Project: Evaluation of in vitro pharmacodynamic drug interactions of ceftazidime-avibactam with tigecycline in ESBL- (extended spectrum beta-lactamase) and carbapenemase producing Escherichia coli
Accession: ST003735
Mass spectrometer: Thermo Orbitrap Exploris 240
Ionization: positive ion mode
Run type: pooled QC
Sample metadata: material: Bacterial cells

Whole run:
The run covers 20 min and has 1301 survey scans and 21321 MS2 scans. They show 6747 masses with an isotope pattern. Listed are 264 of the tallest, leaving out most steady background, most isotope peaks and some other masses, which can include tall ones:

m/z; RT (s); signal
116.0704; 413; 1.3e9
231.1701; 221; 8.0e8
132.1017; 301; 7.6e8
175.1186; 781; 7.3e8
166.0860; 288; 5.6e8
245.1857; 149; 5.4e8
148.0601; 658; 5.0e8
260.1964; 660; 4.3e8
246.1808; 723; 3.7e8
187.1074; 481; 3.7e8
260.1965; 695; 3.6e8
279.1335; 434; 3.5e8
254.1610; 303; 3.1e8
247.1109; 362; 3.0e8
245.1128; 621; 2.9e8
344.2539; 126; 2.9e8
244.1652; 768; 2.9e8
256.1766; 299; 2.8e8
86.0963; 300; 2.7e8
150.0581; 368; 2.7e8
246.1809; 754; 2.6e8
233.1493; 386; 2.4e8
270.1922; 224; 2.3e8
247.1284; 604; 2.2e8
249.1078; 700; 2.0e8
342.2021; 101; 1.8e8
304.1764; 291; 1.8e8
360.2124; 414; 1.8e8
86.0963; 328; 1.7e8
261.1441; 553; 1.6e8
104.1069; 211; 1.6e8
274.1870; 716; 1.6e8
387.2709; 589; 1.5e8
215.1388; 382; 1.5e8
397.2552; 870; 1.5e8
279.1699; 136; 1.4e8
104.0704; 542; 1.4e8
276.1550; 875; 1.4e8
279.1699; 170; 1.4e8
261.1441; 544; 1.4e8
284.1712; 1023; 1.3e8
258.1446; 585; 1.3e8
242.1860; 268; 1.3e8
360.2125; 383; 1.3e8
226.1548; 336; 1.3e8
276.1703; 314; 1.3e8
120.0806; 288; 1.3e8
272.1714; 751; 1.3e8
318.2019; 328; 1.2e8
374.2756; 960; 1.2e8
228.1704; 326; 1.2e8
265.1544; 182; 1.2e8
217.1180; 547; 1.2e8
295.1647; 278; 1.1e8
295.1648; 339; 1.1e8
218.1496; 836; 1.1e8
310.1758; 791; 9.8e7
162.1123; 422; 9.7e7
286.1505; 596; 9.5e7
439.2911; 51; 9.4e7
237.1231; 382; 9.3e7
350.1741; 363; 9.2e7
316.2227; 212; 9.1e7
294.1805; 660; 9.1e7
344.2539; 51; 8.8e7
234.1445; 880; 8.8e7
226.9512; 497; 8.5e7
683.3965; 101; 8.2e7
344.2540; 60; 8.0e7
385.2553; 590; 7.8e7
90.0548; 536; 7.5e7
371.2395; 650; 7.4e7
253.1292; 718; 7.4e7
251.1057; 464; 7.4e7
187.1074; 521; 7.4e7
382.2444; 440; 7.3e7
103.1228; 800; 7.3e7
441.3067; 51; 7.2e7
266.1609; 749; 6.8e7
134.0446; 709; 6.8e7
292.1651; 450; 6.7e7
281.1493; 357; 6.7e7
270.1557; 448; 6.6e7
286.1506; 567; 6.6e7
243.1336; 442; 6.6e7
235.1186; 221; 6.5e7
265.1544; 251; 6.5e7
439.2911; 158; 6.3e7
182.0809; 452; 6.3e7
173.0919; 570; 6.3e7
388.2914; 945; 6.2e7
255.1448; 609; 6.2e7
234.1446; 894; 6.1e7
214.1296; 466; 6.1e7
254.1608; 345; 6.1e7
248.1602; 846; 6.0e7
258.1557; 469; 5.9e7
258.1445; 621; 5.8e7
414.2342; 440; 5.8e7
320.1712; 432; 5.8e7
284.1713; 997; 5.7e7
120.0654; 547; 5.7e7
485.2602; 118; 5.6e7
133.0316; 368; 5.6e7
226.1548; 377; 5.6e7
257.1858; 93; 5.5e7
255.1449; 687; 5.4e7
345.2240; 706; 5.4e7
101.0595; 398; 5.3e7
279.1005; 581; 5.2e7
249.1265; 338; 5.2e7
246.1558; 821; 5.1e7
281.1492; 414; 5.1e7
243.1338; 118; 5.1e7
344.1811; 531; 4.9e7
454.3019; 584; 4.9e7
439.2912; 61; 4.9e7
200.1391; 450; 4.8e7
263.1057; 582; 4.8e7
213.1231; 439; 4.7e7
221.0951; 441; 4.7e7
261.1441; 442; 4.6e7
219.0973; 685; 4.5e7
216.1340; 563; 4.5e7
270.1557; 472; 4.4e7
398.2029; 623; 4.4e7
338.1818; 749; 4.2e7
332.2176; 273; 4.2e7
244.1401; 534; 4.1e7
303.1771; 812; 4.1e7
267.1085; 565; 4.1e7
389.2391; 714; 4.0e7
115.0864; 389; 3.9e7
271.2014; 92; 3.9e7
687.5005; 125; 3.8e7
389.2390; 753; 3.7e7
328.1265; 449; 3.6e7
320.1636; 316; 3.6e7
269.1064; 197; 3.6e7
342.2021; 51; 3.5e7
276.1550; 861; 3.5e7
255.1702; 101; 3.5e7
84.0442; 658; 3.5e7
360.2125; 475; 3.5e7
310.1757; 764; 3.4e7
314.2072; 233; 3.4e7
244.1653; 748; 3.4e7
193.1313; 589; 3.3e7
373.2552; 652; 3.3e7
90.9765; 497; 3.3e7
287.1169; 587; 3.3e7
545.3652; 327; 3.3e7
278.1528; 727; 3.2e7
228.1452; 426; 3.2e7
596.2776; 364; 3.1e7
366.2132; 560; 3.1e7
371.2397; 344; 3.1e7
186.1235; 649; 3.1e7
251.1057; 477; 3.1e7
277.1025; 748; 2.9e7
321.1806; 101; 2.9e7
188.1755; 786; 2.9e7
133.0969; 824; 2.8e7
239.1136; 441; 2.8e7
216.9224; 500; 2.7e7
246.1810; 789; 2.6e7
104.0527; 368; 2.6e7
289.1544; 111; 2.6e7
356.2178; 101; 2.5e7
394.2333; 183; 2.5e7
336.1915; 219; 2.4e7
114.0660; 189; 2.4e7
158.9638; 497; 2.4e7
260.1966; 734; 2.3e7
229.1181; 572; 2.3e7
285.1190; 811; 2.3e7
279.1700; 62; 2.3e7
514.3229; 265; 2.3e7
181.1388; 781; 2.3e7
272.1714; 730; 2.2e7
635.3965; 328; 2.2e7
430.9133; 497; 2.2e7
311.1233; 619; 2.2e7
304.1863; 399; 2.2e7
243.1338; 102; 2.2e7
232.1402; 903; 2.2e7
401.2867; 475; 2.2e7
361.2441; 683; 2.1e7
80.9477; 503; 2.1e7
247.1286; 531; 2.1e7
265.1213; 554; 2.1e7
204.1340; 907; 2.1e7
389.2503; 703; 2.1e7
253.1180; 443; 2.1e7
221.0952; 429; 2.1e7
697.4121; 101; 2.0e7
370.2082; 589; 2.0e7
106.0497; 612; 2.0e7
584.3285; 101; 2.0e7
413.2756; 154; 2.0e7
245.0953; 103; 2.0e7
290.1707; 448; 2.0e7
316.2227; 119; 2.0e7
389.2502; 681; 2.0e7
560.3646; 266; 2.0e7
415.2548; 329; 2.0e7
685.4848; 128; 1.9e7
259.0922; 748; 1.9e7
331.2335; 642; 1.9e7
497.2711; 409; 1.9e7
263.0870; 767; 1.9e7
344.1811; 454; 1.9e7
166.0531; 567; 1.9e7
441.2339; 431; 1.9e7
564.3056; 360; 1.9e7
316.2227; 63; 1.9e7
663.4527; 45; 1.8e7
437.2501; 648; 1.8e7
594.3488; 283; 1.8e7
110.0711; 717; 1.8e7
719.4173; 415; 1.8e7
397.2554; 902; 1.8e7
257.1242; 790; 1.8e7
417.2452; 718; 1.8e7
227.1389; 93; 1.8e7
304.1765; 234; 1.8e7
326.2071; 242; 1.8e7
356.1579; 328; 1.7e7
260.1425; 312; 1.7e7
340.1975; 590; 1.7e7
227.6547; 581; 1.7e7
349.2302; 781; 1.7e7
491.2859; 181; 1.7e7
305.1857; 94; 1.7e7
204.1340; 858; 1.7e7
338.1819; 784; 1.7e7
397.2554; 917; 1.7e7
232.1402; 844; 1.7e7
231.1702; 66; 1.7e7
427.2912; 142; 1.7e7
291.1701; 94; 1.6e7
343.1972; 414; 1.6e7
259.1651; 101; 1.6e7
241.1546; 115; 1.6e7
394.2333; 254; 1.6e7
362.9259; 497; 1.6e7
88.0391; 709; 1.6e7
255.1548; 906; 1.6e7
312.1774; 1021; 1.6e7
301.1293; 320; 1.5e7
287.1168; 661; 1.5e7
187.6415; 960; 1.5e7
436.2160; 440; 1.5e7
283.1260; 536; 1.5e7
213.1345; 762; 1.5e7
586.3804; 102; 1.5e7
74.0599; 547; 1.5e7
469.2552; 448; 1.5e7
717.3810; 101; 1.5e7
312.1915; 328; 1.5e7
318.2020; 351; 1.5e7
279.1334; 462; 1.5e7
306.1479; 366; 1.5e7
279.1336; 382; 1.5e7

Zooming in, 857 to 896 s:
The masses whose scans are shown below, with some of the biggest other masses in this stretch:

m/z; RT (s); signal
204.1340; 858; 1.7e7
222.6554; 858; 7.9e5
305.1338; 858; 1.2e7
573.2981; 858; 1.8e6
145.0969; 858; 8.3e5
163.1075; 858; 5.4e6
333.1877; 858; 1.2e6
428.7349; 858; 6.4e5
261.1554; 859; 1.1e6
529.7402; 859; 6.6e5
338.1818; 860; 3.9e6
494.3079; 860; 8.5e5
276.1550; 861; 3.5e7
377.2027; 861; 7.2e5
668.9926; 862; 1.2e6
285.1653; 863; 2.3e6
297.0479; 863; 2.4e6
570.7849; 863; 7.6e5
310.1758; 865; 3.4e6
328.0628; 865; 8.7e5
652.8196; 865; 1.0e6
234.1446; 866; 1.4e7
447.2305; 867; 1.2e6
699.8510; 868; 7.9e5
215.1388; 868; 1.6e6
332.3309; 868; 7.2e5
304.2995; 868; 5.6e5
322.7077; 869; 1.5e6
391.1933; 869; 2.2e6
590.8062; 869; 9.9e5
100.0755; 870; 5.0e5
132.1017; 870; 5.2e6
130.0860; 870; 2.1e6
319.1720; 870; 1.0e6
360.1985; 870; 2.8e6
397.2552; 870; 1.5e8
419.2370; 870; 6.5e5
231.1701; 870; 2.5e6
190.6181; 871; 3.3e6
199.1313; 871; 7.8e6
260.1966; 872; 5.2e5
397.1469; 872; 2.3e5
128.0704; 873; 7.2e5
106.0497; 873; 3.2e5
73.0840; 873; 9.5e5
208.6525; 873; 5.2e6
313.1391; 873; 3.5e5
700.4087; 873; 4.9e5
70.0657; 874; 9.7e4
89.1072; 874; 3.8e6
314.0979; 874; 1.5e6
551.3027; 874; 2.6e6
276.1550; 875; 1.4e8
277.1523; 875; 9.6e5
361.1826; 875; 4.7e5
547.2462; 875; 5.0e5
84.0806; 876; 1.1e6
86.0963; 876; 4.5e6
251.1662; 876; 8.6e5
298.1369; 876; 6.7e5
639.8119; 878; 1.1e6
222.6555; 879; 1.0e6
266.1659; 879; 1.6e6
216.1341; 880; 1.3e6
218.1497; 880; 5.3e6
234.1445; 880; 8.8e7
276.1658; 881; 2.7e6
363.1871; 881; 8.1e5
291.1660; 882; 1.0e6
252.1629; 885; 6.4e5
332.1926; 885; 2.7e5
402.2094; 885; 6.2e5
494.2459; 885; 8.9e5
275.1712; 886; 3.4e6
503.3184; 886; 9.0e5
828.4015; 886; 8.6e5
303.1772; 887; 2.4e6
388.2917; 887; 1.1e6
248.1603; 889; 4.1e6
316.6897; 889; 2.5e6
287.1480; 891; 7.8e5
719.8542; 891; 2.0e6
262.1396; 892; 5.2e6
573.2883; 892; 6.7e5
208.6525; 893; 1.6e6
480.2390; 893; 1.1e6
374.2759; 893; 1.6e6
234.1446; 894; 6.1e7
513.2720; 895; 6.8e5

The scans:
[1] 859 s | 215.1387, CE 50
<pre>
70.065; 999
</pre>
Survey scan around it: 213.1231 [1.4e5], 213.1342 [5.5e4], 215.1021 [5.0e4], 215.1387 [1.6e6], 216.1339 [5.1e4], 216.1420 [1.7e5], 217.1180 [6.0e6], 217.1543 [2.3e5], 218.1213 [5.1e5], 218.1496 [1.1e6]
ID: [M+H]+ of C10H18N2O3; probably H-Pro-Val-OH, CC(C)C(NC(=O)C1CCCN1)C(=O)O or a near isomer. Class: Carboxylic acids and derivatives.
Peak assignments: 70.065 = C4H8N+

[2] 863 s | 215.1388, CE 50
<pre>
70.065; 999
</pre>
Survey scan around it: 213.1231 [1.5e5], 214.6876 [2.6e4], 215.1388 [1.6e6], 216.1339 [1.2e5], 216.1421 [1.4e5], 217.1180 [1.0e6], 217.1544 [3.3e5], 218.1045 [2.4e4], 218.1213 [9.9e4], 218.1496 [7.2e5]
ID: Ion formula C10H19N2O3+; adduct and structure open. Class: Carboxylic acids and derivatives. May be an in-source fragment.
Peak assignments: 70.065 = C4H8N+

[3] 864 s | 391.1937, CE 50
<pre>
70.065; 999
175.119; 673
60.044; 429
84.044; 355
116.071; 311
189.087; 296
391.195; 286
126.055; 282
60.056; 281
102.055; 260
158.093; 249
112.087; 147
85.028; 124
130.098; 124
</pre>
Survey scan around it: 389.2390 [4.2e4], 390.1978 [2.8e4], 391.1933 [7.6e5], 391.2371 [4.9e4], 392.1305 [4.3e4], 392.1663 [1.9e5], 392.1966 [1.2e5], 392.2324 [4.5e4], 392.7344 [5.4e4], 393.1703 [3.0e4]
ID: Ion C14H27N6O7+, likely [M+H]+ of C14H26N6O7; structure open.
Peak assignments: 60.044 = C2H6NO+; 70.065 = C4H8N+; 84.044 = C4H6NO+; 85.028 = C4H5O2+; 102.055 = C4H8NO2+; 112.087 = C5H10N3+; 116.071 = C5H10NO2+; 126.055 = C6H8NO2+; 130.098 = C5H12N3O+; 158.093 = C6H12N3O2+; 175.119 = C6H15N4O2+; 391.195 = precursor
Candidates for C14H26N6O7 [M+H]+, with the chance of each: Ser-Glu-Arg, NC(N)=NCCCC(NC(=O)C(CCC(=O)O)NC(=O)C(N)CO)C(=O)O: 48%; Glu-Ser-Arg, NC(N)=NCCCC(NC(=O)C(CO)NC(=O)C(N)CCC(=O)O)C(=O)O: 4%; other: 48%

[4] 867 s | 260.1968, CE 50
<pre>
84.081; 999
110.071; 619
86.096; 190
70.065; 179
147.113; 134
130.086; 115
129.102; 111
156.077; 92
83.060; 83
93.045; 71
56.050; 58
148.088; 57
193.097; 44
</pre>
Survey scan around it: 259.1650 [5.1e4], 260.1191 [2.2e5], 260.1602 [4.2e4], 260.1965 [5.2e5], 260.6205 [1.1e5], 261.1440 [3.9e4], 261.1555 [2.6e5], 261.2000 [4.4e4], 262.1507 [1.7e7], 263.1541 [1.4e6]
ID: Ion formula C12H26N3O3+; adduct and structure open. May be an in-source fragment.
Peak assignments: 56.050 = C3H6N+; 70.065 = C4H8N+; 83.060 = C4H7N2+; 84.081 = C5H10N+; 86.096 = C5H12N+; 93.045 = C5H5N2+; 110.071 = C5H8N3+; 129.102 = C6H13N2O+; 130.086 = C6H12NO2+; 147.113 = C6H15N2O2+

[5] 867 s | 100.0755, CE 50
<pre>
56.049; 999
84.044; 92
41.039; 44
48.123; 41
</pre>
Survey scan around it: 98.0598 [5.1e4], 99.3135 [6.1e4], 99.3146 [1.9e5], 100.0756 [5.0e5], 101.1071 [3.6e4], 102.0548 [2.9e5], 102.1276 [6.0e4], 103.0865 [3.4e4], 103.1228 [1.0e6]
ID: Ion formula C5H10NO+; adduct and structure open.
Peak assignments: 41.039 = C3H5+ (loss of C2H5NO); 56.049 = C3H6N+ (loss of C2H4O); 84.044 = C4H6NO+ (loss of CH4)

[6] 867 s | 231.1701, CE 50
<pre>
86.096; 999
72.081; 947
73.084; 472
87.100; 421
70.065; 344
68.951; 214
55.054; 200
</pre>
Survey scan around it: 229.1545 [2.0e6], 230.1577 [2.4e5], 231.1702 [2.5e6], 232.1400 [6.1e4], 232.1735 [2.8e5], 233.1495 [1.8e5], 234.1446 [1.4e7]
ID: Ion C11H23N2O3+, likely [M+H]+ of C11H22N2O3; structure open.
Peak assignments: 55.054 = C4H7+; 70.065 = C4H8N+; 72.081 = C4H10N+; 86.096 = C5H12N+
Candidates for C11H22N2O3 [M+H]+, with the chance of each: Valylleucine, CC(C)CC(NC(=O)C(N)C(C)C)C(=O)O: 13%; ValylIsoleucine, CCC(C)C(NC(=O)C(N)C(C)C)C(=O)O: 9%; other: 78%

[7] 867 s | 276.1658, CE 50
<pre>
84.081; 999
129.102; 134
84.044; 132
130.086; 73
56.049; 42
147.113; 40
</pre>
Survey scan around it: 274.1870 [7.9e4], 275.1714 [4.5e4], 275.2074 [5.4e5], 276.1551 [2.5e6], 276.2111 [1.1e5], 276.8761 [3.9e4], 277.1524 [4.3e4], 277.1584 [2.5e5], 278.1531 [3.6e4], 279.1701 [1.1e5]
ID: Ion C10H22N5O4+, likely [M+H]+ of C10H21N5O4; structure open. Class: Carboxylic acids and derivatives. A better scan would help confirm this. The spectrum may be mixed.
Peak assignments: 56.049 = C3H6N+; 84.044 = C4H6NO+; 84.081 = C5H10N+; 129.102 = C6H13N2O+; 130.086 = C6H12NO2+; 147.113 = C6H15N2O2+

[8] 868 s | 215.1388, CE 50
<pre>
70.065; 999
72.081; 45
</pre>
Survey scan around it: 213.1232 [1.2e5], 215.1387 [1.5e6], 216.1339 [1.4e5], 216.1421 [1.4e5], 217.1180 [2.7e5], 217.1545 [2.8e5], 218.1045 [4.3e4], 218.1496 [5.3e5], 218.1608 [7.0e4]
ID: Ion formula C10H19N2O3+; adduct and structure open. Class: Carboxylic acids and derivatives. May be an in-source fragment.
Peak assignments: 70.065 = C4H8N+; 72.081 = C4H10N+

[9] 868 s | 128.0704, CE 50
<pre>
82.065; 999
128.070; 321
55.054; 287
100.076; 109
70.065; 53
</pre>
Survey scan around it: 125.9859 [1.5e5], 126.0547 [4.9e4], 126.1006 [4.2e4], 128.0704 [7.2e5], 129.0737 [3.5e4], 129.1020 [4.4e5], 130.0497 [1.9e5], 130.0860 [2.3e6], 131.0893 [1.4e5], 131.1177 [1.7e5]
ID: Ion formula C6H10NO2+; adduct and structure open.
Peak assignments: 55.054 = C4H7+ (loss of C2H3NO2); 70.065 = C4H8N+ (loss of C2H2O2); 82.065 = C5H8N+ (loss of CH2O2); 100.076 = C5H10NO+ (loss of CO); 128.070 = precursor

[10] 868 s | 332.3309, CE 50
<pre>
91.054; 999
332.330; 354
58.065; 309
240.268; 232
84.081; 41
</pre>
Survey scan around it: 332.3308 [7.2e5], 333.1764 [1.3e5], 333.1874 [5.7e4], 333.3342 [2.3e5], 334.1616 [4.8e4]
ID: Ion formula C23H42N+; adduct and structure open.
Peak assignments: 58.065 = C3H8N+; 84.081 = C5H10N+; 91.054 = C7H7+; 240.268 = C16H34N+ (loss of C7H8); 332.330 = precursor

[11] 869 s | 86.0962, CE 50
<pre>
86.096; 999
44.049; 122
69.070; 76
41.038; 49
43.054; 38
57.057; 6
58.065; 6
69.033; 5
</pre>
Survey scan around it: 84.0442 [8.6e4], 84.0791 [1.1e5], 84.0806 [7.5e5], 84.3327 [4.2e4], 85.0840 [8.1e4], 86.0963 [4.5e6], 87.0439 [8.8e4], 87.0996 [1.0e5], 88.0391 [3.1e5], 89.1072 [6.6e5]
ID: Ion formula C5H12N+; adduct and structure open. May be an in-source fragment.
Peak assignments: 41.038 = C3H5+ (loss of C2H7N); 43.054 = C3H7+ (loss of C2H5N); 44.049 = C2H6N+ (loss of C3H6); 58.065 = C3H8N+ (loss of C2H4); 69.070 = C5H9+ (loss of NH3); 86.096 = precursor

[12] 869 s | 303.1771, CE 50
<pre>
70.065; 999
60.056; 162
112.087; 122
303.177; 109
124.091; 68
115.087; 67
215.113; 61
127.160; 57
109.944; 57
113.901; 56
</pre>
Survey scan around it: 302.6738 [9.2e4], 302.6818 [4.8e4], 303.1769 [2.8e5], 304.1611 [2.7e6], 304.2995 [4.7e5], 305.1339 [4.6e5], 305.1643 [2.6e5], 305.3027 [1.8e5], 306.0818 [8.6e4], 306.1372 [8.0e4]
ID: Ion formula C11H23N6O4+; adduct and structure open.
Peak assignments: 70.065 = C4H8N+; 112.087 = C5H10N3+; 115.087 = C5H11N2O+; 215.113 = C8H15N4O3+ (loss of C3H8N2O); 303.177 = precursor

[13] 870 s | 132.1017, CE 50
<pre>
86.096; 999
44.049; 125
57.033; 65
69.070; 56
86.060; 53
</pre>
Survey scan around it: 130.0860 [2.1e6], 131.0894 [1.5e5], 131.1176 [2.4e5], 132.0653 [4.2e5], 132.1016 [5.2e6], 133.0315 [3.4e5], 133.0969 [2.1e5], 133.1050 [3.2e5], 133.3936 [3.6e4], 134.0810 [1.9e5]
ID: Level 3: C6H13NO2 | [M+H]+ | Leucine or isomer | CC(C)CC(N)C(=O)O Could also be Norleucine (CCCCC(N)C(=O)O).
Peak assignments: 44.049 = C2H6N+ (loss of C4H8O2); 69.070 = C5H9+ (loss of CH5NO2); 86.096 = C5H12N+ (loss of CH2O2)

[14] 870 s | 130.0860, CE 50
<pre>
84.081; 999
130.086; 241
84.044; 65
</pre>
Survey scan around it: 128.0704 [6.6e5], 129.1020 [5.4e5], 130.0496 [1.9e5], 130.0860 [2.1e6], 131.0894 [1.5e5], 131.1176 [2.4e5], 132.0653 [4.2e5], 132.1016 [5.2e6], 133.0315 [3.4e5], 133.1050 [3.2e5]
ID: Ion formula C6H12NO2+; adduct and structure open. May be an in-source fragment.
Peak assignments: 84.044 = C4H6NO+ (loss of C2H6O); 84.081 = C5H10N+ (loss of CH2O2); 130.086 = precursor

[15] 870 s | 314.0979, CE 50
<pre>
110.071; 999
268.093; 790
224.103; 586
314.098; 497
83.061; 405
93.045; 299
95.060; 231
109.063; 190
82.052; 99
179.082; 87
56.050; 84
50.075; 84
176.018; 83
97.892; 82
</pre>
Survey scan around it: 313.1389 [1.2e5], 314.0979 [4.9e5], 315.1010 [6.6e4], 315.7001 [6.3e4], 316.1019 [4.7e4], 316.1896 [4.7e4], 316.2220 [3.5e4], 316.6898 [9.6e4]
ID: Ion C12H16N3O7+, likely [M+H]+ of C12H15N3O7; structure open. Class: Carboxylic acids and derivatives.
Peak assignments: 56.050 = C3H6N+; 83.061 = C4H7N2+; 93.045 = C5H5N2+; 95.060 = C5H7N2+; 109.063 = C5H7N3+•; 110.071 = C5H8N3+; 176.018 = C5H6NO6+; 179.082 = C9H11N2O2+; 224.103 = C10H14N3O3+ (loss of C2H2O4); 268.093 = C11H14N3O5+ (loss of CH2O2); 314.098 = precursor

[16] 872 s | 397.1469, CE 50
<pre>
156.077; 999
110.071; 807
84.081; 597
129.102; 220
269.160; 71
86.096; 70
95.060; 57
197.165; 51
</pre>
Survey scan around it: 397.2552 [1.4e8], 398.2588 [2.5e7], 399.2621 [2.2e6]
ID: Ranked ion formulas (unconfirmed): C15H21N6O7+, score 0.12. Low-mass fragments fit 156.077 C6H10N3O2+, 129.102 C6H13N2O+, 110.071 C5H8N3+, 95.060 C5H7N2+, 86.096 C5H12N+, 84.081 C5H10N+. Possible markers: 110.071 (histidine immonium), 84.081 (lysine or pipecolate immonium). The spectrum may be mixed.

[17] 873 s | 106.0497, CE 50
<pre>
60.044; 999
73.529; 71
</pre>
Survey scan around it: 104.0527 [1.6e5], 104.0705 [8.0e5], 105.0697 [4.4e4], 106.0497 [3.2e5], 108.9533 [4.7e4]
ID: Ion C3H8NO3+, likely [M+H]+ of C3H7NO3; structure open. A better scan would help confirm this.
Peak assignments: 60.044 = C2H6NO+ (loss of CH2O2)
Candidates for C3H7NO3 [M+H]+, with the chance of each: SERINE, NC(CO)C(=O)O: 10%; 2-amino-2-hydroxypropanoic acid, CC(N)(O)C(=O)O: 3%; Hydroxyalanine, CC(NO)C(=O)O: 3%; other: 84%

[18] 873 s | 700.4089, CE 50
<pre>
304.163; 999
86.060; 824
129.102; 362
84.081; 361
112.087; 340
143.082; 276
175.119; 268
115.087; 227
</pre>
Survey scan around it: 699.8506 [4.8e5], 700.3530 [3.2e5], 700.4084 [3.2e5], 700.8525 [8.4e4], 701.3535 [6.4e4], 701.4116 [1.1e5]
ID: Low-mass fragments fit 129.102 C6H13N2O+, 112.087 C5H10N3+, 86.060 C4H8NO+, 84.081 C5H10N+. Possible markers: 84.081 (lysine or pipecolate immonium). The spectrum may be mixed.

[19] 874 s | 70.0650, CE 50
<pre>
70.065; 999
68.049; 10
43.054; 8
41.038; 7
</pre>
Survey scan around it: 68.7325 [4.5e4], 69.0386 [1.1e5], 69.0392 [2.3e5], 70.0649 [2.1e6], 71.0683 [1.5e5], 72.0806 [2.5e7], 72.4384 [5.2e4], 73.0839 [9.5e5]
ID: Ion formula C4H8N+; adduct and structure open. May be an in-source fragment.
Peak assignments: 41.038 = C3H5+ (loss of CH3N); 43.054 = C3H7+ (loss of HCN); 70.065 = precursor

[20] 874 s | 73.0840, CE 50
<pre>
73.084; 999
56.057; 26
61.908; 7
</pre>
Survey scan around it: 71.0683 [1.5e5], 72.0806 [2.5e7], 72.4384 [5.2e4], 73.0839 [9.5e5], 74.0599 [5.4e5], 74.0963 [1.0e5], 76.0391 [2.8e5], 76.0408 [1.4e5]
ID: Ion formula C4H10N+; adduct and structure open. What was isolated is the M+1 isotope of that ion.

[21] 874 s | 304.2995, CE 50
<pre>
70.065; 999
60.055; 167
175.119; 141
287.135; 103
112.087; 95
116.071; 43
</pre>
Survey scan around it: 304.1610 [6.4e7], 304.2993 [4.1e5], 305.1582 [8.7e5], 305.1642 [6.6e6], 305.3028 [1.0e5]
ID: Tentatively Benzododecinium, CCCCCCCCCCCC[N+](C)(C)Cc1ccccc1 or a related isomer (C21H38N, [M]+). The spectrum may be mixed.
Peak assignments: 70.065 = C4H8N+

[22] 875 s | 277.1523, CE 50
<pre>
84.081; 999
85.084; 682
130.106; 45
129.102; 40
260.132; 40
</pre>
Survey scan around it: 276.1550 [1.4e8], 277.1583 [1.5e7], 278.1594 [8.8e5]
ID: Ion formula probably C13H22N2NaO3+. This ion alone may not settle the call. The spectrum may be mixed.
Peak assignments: 84.081 = C5H10N+; 129.102 = C6H13N2O+

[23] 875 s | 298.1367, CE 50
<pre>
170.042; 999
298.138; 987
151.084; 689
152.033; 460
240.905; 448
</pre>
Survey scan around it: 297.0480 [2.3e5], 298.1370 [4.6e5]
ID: Ion formula probably C11H21N3NaO5+.
Peak assignments: 151.084 = C6H12N2NaO+; 170.042 = C5H9NNaO4+; 298.138 = precursor

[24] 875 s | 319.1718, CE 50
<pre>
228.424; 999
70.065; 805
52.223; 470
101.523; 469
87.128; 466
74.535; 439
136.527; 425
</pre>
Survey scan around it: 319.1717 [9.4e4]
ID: Ion formula C11H23N6O5+; adduct and structure open. A better scan would help confirm this. Much of the strong signal is not assigned to this ion.

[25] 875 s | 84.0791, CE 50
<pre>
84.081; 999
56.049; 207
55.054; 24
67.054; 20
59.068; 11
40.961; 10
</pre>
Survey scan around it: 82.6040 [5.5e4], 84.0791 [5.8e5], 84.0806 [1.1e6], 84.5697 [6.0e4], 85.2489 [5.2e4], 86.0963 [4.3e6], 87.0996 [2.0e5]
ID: Ion C5H10N+, likely [M+H]+ of C5H9N; structure open.
Peak assignments: 55.054 = C4H7+ (loss of CH3N); 56.049 = C3H6N+ (loss of C2H4); 67.054 = C5H7+ (loss of NH3); 84.081 = precursor
Candidates for C5H9N [M+H]+, with the chance of each: Pentanenitrile, CCCCC#N: 11%; 2-ethyl-3-methyl-2H-azirine, CCC1N=C1C: 5%; 2-Methylbutyronitrile, CCC(C)C#N: 5%; other: 79%

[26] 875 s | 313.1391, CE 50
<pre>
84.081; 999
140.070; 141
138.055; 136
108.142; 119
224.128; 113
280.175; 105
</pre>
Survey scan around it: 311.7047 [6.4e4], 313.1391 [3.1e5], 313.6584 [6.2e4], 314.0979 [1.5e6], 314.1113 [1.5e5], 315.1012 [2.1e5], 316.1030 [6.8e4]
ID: Ion formula C14H21N2O6+; adduct and structure open.
Peak assignments: 84.081 = C5H10N+; 138.055 = C7H8NO2+; 140.070 = C7H10NO2+; 224.128 = C12H18NO3+ (loss of C2H3NO3)

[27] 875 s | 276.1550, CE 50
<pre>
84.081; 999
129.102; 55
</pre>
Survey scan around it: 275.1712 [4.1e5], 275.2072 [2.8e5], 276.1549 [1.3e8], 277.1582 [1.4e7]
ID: Tentatively lysylglutamic acid, NCCCCC(N)C(=O)NC(CCC(=O)O)C(=O)O or a related isomer (C11H21N3O5, [M+H]+).
Peak assignments: 84.081 = C5H10N+; 129.102 = C6H13N2O+

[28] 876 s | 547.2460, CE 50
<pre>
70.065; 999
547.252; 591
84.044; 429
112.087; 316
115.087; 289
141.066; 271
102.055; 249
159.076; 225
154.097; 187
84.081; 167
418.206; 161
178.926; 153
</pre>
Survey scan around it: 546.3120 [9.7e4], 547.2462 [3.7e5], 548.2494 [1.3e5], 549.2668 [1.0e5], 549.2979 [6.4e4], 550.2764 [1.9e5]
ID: Ranked ion formulas (unconfirmed): C19H39N4O14+, score 0.11; C20H35N8O10+, score 0.11. Low-mass fragments fit 159.076 C6H11N2O3+, 154.097 C7H12N3O+, 141.066 C6H9N2O2+, 115.087 C5H11N2O+, 112.087 C5H10N3+, 102.055 C4H8NO2+, 84.044 C4H6NO+, 70.065 C4H8N+. Possible markers: 84.044 (glutamate or glutamine fragment), 70.065 (proline immonium).

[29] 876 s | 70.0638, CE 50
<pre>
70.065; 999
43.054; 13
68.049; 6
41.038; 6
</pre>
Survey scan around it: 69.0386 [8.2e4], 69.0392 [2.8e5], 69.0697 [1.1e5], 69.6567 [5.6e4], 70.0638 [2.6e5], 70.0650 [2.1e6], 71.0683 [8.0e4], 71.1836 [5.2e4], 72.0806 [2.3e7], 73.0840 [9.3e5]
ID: Ion formula probably C4H8N+.
Peak assignments: 41.038 = C3H5+ (loss of CH3N); 43.054 = C3H7+ (loss of HCN); 70.065 = precursor

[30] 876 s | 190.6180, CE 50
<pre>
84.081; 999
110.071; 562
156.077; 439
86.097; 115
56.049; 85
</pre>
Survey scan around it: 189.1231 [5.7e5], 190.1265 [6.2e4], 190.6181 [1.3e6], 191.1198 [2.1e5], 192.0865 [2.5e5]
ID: Not annotated.

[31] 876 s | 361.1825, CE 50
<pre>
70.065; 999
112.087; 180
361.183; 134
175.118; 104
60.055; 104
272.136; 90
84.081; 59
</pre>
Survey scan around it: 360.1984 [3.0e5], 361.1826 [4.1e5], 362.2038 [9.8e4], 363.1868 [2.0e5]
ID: Tentatively Arg-Gly-Glu, NC(N)=NCCCC(N)C(=O)NCC(=O)NC(CCC(=O)O)C(=O)O or a related isomer (C13H24N6O6, [M+H]+).
Peak assignments: 70.065 = C4H8N+; 84.081 = C5H10N+; 112.087 = C5H10N3+; 272.136 = C10H18N5O4+ (loss of C3H7NO2); 361.183 = precursor
Candidates for C13H24N6O6 [M+H]+, with the chance of each: Arg-Gly-Glu, NC(N)=NCCCC(N)C(=O)NCC(=O)NC(CCC(=O)O)C(=O)O: 10%; other: 90%

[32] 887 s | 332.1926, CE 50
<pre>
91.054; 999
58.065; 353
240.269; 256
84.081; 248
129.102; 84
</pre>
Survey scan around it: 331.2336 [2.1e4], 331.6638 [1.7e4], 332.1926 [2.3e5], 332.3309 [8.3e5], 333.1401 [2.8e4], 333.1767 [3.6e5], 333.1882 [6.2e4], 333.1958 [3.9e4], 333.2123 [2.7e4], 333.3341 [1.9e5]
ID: Ion formula C13H26N5O5+; adduct and structure open. This ion alone may not settle the call.
Peak assignments: 58.065 = C3H8N+; 84.081 = C5H10N+; 91.054 = C7H7+; 129.102 = C6H13N2O+

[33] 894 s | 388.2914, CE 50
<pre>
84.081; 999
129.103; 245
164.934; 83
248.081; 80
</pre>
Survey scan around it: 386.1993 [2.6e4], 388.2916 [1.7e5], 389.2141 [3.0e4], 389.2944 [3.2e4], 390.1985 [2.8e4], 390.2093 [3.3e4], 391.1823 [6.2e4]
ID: Ion formula probably C18H38N5O4+.
Peak assignments: 84.081 = C5H10N+; 129.103 = C6H13N2O+
Candidates for C18H37N5O4 [M+H]+, with the chance of each: COC(=O)C(NC(=O)C(CCCCN)NC(=O)C(N)CCCCN)C(C)C (in silico): 7%; lysylisoleucyllysine, CCC(C)C(NC(=O)C(N)CCCCN)C(=O)NC(CCCCN)C(=O)O: 7%; Lys-Lys-Ile, CCC(C)C(NC(=O)C(CCCCN)NC(=O)C(N)CCCCN)C(=O)O: 5%; Lys-Lys-Leu, CC(C)CC(NC(=O)C(CCCCN)NC(=O)C(N)CCCCN)C(=O)O: 5%; other: 76%

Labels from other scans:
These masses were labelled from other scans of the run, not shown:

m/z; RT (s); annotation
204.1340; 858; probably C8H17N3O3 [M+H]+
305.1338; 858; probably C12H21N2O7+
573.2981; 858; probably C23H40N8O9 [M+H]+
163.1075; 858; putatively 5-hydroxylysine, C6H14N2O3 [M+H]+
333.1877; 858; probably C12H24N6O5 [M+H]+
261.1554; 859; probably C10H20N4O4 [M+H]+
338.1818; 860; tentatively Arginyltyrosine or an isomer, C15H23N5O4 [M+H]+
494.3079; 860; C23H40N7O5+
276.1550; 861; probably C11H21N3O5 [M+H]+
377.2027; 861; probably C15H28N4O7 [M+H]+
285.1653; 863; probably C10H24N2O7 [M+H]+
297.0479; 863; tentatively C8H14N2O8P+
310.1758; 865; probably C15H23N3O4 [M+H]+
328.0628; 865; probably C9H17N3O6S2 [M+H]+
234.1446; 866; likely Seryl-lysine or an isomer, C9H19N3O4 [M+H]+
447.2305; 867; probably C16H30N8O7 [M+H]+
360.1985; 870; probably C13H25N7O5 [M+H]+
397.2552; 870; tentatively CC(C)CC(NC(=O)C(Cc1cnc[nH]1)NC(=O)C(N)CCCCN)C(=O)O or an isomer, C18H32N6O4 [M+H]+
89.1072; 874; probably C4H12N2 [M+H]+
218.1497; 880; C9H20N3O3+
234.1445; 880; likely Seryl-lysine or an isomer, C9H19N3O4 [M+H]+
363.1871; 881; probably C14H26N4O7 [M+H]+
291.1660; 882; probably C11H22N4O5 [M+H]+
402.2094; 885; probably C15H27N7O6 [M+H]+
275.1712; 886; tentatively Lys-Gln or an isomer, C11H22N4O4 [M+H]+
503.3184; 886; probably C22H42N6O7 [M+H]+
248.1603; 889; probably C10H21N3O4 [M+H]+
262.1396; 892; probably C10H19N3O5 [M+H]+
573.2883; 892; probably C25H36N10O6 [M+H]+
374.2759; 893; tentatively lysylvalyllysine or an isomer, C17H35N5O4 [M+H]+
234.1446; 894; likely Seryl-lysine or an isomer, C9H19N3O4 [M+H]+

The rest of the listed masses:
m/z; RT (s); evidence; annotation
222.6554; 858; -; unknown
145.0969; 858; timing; probably [M+H-H2O]+ of the molecule that gives 163.1075 (putatively 5-hydroxylysine)
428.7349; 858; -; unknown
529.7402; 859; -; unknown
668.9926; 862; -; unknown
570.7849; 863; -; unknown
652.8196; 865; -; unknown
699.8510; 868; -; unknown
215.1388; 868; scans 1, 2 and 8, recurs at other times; likely H-Pro-Val-OH or an isomer, C10H18N2O3 [M+H]+ (perhaps background, or a peak's tail)
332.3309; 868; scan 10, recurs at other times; C23H42N+ (perhaps background, or a peak's tail)
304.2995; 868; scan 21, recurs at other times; tentatively Benzododecinium or an isomer, C21H38N [M]+ (the spectrum may be mixed), usually a lab contaminant (perhaps background, or a peak's tail)
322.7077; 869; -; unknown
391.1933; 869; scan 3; probably C14H26N6O7 [M+H]+
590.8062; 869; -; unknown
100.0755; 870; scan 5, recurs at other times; C5H10NO+ (perhaps background, or a peak's tail)
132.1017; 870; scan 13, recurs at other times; tentatively Leucine or an isomer, C6H13NO2 [M+H]+ (perhaps background, or a peak's tail)
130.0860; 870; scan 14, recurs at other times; C6H12NO2+ (perhaps background, or a peak's tail)
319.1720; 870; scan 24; probably C11H23N6O5+ (the spectrum may be mixed)
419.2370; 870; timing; probably [M+Na]+ of the molecule that gives 397.2552 (C18H32N6O4)
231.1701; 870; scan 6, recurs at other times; probably C11H22N2O3 [M+H]+ (perhaps background, or a peak's tail)
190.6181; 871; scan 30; unknown
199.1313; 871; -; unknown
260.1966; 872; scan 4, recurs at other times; C12H26N3O3+ (perhaps background, or a peak's tail)
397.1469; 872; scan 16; unknown
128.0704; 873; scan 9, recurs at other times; C6H10NO2+ (perhaps background, or a peak's tail)
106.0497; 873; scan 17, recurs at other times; probably C3H7NO3 [M+H]+ (perhaps background, or a peak's tail)
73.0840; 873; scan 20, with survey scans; probably an isotope peak of 72.0806
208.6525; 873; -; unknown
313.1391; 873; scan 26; C14H21N2O6+
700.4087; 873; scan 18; unknown
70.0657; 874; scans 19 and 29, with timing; C4H8N+, probably an in-source fragment of the molecule that gives 361.1826 (tentatively Arg-Gly-Glu or an isomer)
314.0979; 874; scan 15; probably C12H15N3O7 [M+H]+
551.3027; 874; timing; probably [2M+H]+ of the molecule that gives 276.1550 (tentatively lysylglutamic acid or an isomer)
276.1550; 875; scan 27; tentatively lysylglutamic acid or an isomer, C11H21N3O5 [M+H]+
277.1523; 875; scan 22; tentatively C13H22N2NaO3+ (the spectrum may be mixed)
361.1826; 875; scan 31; tentatively Arg-Gly-Glu or an isomer, C13H24N6O6 [M+H]+
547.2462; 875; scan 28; unknown
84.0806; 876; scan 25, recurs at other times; probably C5H9N [M+H]+ (perhaps background, or a peak's tail)
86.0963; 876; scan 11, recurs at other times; C5H12N+ (perhaps background, or a peak's tail)
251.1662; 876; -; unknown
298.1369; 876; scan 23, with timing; probably [M+Na]+ of the molecule that gives 276.1550 (tentatively lysylglutamic acid or an isomer)
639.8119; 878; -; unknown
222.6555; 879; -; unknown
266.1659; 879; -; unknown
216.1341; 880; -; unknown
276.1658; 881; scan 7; probably C10H21N5O4 [M+H]+ (the spectrum may be mixed)
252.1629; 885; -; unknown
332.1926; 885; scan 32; probably C13H26N5O5+
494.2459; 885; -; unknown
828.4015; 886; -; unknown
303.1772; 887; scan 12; C11H23N6O4+
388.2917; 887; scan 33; tentatively C18H38N5O4+
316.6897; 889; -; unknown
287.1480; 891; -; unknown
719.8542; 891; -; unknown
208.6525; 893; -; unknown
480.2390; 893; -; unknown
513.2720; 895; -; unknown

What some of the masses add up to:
- At 858 s, 2 masses probably come from one molecule, putatively 5-hydroxylysine (C6H14N2O3): 163.1075 [M+H]+ and 145.0969 [M+H-H2O]+.
- At 870 s, 2 masses probably come from one molecule, tentatively CC(C)CC(NC(=O)C(Cc1cnc[nH]1)NC(=O)C(N)CCCCN)C(=O)O or an isomer (C18H32N6O4): 397.2552 [M+H]+ and 419.2370 [M+Na]+.
- At 875 s, 3 masses probably come from one molecule, tentatively lysylglutamic acid or an isomer (C11H21N3O5): 276.1550 [M+H]+, 298.1369 [M+Na]+ and 551.3027 [2M+H]+.
- At 875 s, 2 masses probably come from one molecule, tentatively Arg-Gly-Glu or an isomer (C13H24N6O6): 361.1826 [M+H]+ and 70.0657 fragment.